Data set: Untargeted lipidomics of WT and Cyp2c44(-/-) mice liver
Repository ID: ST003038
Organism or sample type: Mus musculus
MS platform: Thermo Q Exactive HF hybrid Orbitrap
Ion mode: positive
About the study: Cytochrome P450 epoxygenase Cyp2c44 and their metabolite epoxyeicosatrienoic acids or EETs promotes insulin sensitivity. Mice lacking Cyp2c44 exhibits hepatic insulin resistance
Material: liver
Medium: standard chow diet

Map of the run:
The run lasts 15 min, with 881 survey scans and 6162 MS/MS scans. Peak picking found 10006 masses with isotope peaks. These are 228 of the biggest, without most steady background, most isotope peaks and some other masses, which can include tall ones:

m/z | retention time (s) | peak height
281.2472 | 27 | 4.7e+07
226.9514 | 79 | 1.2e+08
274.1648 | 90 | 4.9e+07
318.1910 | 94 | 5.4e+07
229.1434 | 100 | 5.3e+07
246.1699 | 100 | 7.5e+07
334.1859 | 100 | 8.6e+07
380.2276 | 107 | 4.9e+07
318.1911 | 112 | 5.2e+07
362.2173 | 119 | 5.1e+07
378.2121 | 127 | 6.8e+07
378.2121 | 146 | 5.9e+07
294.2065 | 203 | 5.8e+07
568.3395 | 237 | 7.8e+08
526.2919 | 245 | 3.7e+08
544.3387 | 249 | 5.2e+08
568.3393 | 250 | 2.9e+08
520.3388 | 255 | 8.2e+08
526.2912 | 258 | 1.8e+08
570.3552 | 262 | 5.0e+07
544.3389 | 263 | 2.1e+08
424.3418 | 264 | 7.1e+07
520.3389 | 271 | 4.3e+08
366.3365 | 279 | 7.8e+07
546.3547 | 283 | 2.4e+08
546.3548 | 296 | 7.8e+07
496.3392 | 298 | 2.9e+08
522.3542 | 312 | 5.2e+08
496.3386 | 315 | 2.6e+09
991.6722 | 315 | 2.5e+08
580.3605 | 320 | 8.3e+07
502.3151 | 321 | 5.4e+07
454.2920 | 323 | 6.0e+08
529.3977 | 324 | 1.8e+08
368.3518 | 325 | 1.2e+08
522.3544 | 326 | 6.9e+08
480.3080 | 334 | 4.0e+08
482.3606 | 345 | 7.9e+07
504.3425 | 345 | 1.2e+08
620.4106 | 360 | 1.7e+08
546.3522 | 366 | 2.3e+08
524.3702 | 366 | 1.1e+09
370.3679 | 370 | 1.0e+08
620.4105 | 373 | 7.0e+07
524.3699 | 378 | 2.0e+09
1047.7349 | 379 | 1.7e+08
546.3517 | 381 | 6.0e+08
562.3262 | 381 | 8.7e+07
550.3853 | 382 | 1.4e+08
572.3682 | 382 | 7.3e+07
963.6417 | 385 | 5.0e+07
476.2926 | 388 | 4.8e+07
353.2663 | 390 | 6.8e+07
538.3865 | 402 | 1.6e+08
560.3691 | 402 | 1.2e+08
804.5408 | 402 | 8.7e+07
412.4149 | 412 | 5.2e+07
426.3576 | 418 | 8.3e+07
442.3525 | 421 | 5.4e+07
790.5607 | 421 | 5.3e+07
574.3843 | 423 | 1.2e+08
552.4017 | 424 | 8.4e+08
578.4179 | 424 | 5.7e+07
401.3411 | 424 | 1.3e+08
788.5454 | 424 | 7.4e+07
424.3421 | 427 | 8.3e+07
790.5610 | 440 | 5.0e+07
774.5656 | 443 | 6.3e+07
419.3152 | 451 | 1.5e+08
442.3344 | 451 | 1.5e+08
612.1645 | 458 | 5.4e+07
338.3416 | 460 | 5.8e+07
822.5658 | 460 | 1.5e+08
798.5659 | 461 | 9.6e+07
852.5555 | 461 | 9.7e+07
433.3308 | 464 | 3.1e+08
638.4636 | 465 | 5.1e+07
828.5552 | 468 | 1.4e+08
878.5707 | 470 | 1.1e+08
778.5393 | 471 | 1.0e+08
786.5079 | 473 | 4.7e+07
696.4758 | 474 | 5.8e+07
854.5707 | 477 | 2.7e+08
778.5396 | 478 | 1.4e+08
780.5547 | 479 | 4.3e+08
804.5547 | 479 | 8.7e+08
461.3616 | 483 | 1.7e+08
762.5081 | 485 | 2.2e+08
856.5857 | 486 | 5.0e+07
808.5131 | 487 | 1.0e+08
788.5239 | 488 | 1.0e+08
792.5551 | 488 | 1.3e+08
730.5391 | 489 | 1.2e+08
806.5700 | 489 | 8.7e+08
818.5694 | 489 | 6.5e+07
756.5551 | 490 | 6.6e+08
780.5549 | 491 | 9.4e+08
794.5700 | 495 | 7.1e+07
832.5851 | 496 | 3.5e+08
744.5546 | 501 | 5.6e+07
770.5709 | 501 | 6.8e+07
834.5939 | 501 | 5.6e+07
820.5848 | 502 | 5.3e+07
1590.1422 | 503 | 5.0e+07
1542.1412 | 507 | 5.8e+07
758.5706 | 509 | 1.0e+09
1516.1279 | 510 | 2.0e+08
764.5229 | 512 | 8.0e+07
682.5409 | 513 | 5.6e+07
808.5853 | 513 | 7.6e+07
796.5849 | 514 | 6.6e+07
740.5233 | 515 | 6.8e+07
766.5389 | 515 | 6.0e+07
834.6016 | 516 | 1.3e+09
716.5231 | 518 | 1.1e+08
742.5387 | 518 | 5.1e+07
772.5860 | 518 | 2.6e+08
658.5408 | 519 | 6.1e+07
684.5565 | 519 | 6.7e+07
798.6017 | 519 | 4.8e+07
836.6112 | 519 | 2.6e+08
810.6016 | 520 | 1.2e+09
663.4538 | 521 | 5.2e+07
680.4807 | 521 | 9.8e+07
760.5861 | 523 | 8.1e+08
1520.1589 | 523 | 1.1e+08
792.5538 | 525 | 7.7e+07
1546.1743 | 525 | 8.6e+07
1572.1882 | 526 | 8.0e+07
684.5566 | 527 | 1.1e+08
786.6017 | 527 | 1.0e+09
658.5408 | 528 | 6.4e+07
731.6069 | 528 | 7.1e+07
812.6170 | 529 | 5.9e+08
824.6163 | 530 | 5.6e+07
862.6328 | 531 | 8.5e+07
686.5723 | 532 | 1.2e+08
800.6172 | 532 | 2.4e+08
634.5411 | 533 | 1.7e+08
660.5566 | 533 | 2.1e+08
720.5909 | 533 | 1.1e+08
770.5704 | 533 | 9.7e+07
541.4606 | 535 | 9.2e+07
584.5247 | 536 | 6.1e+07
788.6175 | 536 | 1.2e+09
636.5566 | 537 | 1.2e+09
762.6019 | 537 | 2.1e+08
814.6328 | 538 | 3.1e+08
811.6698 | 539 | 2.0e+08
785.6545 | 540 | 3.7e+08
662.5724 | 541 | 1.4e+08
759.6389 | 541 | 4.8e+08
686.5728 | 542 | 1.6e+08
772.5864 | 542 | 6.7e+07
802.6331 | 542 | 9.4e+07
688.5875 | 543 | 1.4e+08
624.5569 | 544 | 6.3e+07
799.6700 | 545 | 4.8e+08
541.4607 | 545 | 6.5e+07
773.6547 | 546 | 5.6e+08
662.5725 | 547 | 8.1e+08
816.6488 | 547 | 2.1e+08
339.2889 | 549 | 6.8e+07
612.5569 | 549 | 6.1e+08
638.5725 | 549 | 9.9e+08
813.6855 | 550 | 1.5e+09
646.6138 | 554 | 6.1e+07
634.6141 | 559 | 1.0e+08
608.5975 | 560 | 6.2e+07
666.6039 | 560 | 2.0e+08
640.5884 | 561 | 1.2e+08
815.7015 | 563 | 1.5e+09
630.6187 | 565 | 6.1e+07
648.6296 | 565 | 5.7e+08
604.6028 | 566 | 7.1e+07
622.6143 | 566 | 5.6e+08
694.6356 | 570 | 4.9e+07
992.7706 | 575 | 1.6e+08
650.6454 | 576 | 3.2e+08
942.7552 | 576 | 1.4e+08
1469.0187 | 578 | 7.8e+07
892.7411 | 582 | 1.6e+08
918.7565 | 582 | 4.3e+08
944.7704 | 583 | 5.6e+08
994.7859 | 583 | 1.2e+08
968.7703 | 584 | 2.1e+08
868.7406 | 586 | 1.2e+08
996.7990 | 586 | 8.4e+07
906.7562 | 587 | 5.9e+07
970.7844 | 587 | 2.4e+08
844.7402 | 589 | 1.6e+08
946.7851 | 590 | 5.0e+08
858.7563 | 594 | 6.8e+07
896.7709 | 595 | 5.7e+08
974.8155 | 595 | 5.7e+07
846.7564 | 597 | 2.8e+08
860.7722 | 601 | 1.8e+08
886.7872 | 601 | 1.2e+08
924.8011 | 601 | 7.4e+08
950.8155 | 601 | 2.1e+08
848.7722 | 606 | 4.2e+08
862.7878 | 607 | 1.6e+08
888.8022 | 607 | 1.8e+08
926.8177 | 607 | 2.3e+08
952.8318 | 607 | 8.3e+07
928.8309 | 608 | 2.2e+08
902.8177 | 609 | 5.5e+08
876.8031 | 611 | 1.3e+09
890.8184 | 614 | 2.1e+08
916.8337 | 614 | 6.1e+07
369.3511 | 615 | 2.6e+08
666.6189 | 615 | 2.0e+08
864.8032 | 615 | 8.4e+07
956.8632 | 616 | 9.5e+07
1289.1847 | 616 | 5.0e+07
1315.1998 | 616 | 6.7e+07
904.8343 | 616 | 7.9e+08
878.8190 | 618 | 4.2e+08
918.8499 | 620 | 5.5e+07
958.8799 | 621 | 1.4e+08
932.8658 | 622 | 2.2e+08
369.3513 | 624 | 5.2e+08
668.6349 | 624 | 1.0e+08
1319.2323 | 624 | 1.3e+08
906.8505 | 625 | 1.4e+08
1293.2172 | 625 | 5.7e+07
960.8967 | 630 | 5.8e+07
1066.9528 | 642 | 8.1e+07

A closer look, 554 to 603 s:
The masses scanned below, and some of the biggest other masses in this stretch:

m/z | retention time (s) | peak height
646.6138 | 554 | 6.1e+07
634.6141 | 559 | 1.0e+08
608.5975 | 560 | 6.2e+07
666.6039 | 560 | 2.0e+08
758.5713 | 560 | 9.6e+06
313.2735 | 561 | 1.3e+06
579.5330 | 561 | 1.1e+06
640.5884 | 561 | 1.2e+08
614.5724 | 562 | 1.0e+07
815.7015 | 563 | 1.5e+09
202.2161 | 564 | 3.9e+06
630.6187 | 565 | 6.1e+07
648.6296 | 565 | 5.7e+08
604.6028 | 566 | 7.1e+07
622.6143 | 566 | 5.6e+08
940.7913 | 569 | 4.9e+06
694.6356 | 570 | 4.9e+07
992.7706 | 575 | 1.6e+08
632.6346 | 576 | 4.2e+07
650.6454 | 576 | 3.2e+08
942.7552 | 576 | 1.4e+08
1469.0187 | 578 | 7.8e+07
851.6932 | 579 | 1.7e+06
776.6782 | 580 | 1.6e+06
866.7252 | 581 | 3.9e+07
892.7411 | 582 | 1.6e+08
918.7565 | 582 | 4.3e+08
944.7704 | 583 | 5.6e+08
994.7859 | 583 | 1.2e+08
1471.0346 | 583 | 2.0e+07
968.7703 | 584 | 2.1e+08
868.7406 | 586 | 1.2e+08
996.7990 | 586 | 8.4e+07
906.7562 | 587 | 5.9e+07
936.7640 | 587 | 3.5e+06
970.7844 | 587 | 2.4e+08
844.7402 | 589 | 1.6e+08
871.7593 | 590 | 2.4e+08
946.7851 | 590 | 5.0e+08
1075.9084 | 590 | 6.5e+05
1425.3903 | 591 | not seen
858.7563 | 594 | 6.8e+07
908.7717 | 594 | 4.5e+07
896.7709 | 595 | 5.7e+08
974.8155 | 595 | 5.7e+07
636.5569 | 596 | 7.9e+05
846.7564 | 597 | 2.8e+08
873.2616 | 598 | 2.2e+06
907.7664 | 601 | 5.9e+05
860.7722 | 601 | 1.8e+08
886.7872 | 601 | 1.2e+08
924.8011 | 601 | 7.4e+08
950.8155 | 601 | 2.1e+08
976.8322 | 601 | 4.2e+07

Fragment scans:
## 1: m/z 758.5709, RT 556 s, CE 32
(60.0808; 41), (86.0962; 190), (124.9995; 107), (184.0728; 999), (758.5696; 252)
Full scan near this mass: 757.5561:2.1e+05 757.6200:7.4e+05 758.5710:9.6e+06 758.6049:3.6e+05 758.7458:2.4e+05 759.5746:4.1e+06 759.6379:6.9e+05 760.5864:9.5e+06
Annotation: Fragment formulas: 184.0728 C5H15NO4P+, 124.9995 C2H6O4P+, 86.0962 C5H12N+, 60.0808 C3H10N+. [M+H]+ of PC 34:2, C42H80NO8P (rule-based lipid annotation).

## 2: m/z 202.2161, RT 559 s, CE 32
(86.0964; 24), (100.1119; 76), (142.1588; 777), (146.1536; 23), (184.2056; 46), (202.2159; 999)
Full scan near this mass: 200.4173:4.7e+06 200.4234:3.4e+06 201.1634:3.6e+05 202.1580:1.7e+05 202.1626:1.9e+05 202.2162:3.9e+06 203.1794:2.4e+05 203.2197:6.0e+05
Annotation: Assigned product ions: 142.1588 C9H20N+, 100.1119 C6H14N+. C12H28NO+; most likely C12H27NO as [M+H]+. No structure assigned.
Ranked candidates for C12H27NO [M+H]+: 4-(dibutylamino)butan-2-ol, CCCCN(CCCC)CCC(C)O (in silico) (16%); not listed (84%)

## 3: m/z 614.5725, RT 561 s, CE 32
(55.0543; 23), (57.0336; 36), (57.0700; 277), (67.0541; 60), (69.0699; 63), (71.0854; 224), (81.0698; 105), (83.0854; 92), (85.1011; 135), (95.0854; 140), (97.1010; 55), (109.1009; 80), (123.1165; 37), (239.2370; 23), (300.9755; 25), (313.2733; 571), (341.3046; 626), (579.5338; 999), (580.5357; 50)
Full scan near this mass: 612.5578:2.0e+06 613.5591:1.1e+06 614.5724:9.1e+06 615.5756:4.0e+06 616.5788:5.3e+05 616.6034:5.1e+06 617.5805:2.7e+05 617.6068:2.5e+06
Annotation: diacylglycerol; DG 16:0_18:0; C37H72O5; [M+NH4]+. Branching and the place of the chain on the backbone are not determined.

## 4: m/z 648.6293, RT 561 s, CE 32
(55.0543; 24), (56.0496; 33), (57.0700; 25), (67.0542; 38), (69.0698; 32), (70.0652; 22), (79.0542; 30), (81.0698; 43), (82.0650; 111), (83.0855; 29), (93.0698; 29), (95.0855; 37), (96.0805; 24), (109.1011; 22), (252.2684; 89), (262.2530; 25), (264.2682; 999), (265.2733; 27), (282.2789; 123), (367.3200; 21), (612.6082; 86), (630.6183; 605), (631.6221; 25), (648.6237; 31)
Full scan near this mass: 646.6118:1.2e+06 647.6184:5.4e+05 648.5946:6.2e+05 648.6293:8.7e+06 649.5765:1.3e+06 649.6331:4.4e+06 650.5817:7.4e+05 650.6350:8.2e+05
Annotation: Assigned ions: 630.6183 C42H80NO2+, 282.2789 C18H36NO+, 264.2682 C18H34N+, 82.0650 C5H8N+. Level 3: Cer 18:1;O2/24:1 | C42H81NO3 | [M+H]+.

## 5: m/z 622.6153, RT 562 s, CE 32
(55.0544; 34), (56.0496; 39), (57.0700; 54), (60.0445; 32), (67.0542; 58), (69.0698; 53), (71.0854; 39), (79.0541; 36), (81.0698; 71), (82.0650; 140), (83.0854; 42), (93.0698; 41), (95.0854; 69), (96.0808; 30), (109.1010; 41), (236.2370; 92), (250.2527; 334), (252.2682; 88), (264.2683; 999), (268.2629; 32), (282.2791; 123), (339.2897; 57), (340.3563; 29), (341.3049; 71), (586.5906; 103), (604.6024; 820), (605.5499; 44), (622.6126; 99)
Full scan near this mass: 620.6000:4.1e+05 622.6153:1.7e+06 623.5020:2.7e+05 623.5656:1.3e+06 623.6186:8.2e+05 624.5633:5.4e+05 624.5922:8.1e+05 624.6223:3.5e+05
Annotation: Level 3: Cer 40:1;O2 | C40H79NO3 | [M+H]+.

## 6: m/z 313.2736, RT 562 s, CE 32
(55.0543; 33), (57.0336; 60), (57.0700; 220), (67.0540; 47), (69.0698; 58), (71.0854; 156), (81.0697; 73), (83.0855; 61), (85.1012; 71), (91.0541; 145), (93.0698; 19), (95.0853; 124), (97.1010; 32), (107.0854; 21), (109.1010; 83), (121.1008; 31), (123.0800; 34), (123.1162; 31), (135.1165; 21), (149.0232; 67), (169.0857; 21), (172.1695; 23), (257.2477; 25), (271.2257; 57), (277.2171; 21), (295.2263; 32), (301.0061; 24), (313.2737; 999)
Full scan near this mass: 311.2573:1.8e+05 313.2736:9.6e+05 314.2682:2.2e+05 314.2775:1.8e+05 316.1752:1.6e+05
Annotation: Elutes with scan 3, which has this ion among its fragments, so it may be a piece broken off in the ion source. Going by this scan only: Fragment formulas: 91.0541 C7H7+, 71.0854 C5H11+, 57.0700 C4H9+. Composition C19H37O3+; not identified further. May be an in-source fragment.

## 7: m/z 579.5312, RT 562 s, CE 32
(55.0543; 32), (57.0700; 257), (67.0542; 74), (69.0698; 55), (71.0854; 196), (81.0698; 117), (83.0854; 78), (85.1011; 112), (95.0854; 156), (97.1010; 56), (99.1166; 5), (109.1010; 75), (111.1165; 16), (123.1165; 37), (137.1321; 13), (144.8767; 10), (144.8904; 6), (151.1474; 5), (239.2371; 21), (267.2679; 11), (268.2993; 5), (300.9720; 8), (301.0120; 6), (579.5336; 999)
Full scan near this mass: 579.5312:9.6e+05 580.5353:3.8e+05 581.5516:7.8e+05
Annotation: Appears at about the same time as scan 3, and the two masses fit one molecule, C37H72O5, as [M+NH4]+ there and [M+H-H2O]+ here. So this ion is probably C37H71O4+.

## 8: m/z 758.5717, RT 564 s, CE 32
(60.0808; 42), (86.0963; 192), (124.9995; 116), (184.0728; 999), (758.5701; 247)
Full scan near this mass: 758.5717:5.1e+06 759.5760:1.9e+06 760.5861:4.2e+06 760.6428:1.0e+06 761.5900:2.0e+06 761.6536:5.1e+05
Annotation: Level 3: PC 34:2 | C42H80NO8P | [M+H]+.

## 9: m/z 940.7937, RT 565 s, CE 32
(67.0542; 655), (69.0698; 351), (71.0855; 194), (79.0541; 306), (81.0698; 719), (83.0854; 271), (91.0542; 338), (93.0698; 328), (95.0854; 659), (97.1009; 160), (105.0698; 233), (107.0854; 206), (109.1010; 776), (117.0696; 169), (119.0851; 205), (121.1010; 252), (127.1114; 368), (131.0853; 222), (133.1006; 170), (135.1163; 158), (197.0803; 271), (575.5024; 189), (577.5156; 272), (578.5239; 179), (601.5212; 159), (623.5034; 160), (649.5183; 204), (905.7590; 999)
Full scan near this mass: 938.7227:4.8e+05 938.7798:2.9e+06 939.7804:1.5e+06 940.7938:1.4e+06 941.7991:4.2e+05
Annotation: Fragments with one fitting formula: 109.1010 C8H13+, 95.0854 C7H11+, 81.0698 C6H9+, 69.0698 C5H9+, 67.0542 C5H7+.

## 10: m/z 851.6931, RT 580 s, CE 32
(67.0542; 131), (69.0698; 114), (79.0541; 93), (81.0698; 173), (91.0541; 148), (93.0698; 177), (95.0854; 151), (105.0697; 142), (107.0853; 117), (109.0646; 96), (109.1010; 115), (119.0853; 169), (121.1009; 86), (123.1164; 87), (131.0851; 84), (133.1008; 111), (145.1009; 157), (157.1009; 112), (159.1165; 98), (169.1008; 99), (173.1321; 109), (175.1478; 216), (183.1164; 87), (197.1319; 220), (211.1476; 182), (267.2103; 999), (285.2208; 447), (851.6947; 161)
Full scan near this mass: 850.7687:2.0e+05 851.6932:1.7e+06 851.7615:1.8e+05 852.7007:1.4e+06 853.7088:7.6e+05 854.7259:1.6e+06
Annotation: Fragments with one fitting formula: 145.1009 C11H13+, 119.0853 C9H11+, 95.0854 C7H11+, 93.0698 C7H9+, 81.0698 C6H9+.

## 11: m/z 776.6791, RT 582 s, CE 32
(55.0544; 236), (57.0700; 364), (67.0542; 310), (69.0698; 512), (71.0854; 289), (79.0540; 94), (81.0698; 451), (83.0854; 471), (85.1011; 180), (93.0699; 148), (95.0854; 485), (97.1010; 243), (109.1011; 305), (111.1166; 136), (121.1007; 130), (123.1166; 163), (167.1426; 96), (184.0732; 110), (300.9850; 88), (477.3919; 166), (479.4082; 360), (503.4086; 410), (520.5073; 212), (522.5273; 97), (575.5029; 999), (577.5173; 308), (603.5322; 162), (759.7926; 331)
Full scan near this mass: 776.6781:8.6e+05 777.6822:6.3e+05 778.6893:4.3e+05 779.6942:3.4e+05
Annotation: Best ion formula, uncertain: C48H90NO6+.

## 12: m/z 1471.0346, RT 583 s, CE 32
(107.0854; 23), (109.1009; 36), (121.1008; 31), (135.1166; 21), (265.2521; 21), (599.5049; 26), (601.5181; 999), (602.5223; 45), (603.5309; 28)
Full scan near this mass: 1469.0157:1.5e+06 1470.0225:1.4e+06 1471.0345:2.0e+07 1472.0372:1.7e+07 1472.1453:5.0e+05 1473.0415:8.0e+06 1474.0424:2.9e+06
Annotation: Composition C81H150NO17P2+; not identified further. Some main peaks are unassigned, so the spectrum may be mixed.

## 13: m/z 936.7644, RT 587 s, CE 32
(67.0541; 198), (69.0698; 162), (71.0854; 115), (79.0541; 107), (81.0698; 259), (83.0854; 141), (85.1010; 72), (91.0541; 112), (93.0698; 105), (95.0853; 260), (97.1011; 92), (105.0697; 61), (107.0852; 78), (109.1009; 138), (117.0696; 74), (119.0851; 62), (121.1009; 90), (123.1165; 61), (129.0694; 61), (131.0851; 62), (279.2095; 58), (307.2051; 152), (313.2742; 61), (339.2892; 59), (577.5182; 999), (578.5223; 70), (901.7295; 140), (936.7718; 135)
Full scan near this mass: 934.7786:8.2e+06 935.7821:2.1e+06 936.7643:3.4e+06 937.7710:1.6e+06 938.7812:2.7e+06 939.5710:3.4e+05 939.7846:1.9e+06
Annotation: Losses from the precursor: H2O + NH3 to 901.7295. Best ion formula, uncertain: C57H103NNaO7+. This ion alone may not settle the call.

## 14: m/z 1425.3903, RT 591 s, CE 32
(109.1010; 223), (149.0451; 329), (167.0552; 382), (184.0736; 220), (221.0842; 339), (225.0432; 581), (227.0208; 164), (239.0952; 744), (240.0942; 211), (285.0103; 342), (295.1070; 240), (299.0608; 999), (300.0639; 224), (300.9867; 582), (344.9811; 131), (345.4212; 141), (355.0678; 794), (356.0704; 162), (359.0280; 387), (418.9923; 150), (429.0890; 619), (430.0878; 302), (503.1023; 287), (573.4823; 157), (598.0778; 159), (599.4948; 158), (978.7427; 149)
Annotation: Likely siloxane background ion.

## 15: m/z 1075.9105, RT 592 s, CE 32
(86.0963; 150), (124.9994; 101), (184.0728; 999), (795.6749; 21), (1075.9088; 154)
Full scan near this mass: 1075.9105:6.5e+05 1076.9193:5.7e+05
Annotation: Fragments: 184.0728 C5H15NO4P+, 124.9994 C2H6O4P+, 86.0963 C5H12N+. Tentatively CCCCCC=CCC=CCCCCCCCCCCCC(=O)NC(COP(=O)([O-])OCC[N+](C)(C)C)C(C=CCCCCCCCCCCCCC)OC(=O)CCCCCCCCCC=CCCCCCCCC or a related isomer (C65H123N2O7P, [M+H]+).

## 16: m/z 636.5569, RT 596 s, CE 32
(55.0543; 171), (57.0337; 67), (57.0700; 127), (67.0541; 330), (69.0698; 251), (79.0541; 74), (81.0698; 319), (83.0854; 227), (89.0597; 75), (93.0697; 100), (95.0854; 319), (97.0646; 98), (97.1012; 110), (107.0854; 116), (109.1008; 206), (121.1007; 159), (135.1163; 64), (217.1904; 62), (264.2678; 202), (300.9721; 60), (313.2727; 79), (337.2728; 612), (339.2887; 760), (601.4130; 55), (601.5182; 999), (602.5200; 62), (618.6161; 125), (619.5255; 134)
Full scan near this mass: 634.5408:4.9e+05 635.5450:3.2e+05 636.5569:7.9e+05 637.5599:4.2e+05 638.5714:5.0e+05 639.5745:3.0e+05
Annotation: Losses from the precursor: H2O + NH3 to 601.5182. Best ion formula, uncertain: C39H74NO5+. This spectrum alone may not be enough to confirm it.

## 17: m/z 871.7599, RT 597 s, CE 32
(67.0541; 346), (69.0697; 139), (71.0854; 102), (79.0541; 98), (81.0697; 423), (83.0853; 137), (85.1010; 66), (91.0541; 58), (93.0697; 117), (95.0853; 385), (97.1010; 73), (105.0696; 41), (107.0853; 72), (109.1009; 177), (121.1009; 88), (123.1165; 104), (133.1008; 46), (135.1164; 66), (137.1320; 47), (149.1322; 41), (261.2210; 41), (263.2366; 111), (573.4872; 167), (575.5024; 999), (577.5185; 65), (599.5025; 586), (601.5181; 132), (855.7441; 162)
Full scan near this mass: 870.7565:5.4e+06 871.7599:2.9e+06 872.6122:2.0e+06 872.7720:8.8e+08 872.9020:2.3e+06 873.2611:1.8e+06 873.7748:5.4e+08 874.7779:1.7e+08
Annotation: Best ion formula, uncertain: C55H100NO6+.

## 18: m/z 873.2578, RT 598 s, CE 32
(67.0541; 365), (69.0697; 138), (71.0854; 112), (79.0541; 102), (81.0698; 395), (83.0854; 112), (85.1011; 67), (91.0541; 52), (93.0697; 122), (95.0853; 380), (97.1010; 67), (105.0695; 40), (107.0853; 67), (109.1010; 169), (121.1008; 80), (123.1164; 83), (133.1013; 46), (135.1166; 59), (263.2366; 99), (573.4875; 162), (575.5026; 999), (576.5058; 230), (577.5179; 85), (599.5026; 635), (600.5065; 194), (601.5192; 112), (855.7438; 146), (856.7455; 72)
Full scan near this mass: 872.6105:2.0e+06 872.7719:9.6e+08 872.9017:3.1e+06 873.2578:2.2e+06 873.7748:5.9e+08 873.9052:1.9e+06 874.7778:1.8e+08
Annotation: Fragments with one fitting formula: 109.1010 C8H13+, 95.0853 C7H11+, 81.0698 C6H9+, 69.0697 C5H9+, 67.0541 C5H7+. The spectrum may be mixed.

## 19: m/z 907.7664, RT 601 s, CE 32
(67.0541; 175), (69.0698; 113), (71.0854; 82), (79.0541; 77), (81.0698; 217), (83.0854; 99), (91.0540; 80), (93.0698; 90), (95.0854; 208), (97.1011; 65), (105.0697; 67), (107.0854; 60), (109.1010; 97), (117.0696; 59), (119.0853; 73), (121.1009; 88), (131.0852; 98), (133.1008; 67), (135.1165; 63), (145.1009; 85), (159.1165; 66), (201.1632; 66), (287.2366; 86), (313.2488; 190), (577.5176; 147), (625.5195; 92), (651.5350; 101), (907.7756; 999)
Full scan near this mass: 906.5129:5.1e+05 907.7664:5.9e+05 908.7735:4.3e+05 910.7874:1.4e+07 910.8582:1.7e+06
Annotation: Best ion formula, uncertain: C57H104NaO6+.

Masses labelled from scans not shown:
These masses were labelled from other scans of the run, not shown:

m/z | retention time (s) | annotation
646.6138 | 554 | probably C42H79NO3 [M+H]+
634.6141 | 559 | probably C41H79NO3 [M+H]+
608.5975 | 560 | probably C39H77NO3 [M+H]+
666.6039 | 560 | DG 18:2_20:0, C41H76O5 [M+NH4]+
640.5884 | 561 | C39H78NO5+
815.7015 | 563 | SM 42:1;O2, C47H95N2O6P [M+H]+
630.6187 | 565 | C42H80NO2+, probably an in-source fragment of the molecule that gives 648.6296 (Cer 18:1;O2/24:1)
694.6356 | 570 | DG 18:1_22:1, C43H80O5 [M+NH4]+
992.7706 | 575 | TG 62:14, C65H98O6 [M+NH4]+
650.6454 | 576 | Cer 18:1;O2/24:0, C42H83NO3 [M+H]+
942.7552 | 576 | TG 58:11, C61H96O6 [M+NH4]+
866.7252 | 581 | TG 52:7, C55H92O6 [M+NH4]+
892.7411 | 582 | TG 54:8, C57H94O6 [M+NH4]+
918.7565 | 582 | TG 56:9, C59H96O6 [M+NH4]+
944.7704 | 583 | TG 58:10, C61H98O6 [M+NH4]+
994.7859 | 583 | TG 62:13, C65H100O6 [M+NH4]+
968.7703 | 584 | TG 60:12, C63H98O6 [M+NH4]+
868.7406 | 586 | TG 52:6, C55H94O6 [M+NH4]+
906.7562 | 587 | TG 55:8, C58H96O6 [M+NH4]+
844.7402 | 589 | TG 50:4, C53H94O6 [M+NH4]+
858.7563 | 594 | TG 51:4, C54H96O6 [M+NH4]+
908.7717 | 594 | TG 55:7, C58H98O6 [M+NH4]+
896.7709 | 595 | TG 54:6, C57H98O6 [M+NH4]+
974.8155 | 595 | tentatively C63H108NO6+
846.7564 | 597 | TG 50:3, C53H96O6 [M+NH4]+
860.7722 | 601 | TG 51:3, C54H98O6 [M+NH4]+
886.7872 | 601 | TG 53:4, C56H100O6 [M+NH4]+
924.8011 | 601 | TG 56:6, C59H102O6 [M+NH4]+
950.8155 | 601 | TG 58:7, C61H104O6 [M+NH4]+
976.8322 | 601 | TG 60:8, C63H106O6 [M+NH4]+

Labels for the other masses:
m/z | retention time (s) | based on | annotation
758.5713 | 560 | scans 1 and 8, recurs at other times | PC 34:2, C42H80NO8P [M+H]+ (perhaps background, or a peak's tail)
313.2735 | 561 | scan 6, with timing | C19H37O3+, probably an in-source fragment of the molecule that gives 614.5724 (DG 16:0_18:0)
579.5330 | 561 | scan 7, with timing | probably [M+H-H2O]+ of the molecule that gives 614.5724 (DG 16:0_18:0)
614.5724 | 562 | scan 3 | DG 16:0_18:0, C37H72O5 [M+NH4]+
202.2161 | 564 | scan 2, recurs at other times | probably C12H27NO [M+H]+ (perhaps background, or a peak's tail)
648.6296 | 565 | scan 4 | Cer 18:1;O2/24:1, C42H81NO3 [M+H]+
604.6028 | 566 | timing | probably [M+H-H2O]+ of the molecule that gives 622.6143 (Cer 40:1;O2)
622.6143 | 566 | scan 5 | Cer 40:1;O2, C40H79NO3 [M+H]+
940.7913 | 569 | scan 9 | unknown
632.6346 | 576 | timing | probably [M+H-H2O]+ of the molecule that gives 650.6454 (Cer 18:1;O2/24:0)
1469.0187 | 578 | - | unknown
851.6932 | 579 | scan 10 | unknown
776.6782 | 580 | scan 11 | tentatively C48H90NO6+
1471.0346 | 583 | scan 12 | probably C81H150NO17P2+ (the spectrum may be mixed)
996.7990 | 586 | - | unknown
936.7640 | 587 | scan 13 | tentatively C57H103NNaO7+
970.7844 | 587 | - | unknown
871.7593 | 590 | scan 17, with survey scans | probably an isotope peak of 870.7561
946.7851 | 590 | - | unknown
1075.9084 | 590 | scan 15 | tentatively CCCCCC=CCC=CCCCCCCCCCCCC(=O)NC(COP(=O)([O-])OCC[N+](C)(C)C)C(C=CCCCCCCCCCCCCC)OC(=O)CCCCCCCCCC=CCCCCCCCC or an isomer, C65H123N2O7P [M+H]+
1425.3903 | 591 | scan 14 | probably a siloxane background ion (not in the survey scan, so doubtful)
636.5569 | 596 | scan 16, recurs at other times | tentatively C39H74NO5+ (perhaps background, or a peak's tail)
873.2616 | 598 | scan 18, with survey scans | probably an isotope peak of 872.9317
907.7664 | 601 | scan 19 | tentatively C57H104NaO6+

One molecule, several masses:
- At 562 s, 3 masses probably come from one molecule, DG 16:0_18:0 (C37H72O5): 614.5724 [M+NH4]+, 579.5330 [M+H-H2O]+ and 313.2735 fragment.
- At 565 s, 2 masses probably come from one molecule, Cer 18:1;O2/24:1 (C42H81NO3): 648.6296 [M+H]+ and 630.6187 fragment.
- At 566 s, 2 masses probably come from one molecule, Cer 40:1;O2 (C40H79NO3): 622.6143 [M+H]+ and 604.6028 [M+H-H2O]+.
- At 576 s, 2 masses probably come from one molecule, Cer 18:1;O2/24:0 (C42H83NO3): 650.6454 [M+H]+ and 632.6346 [M+H-H2O]+.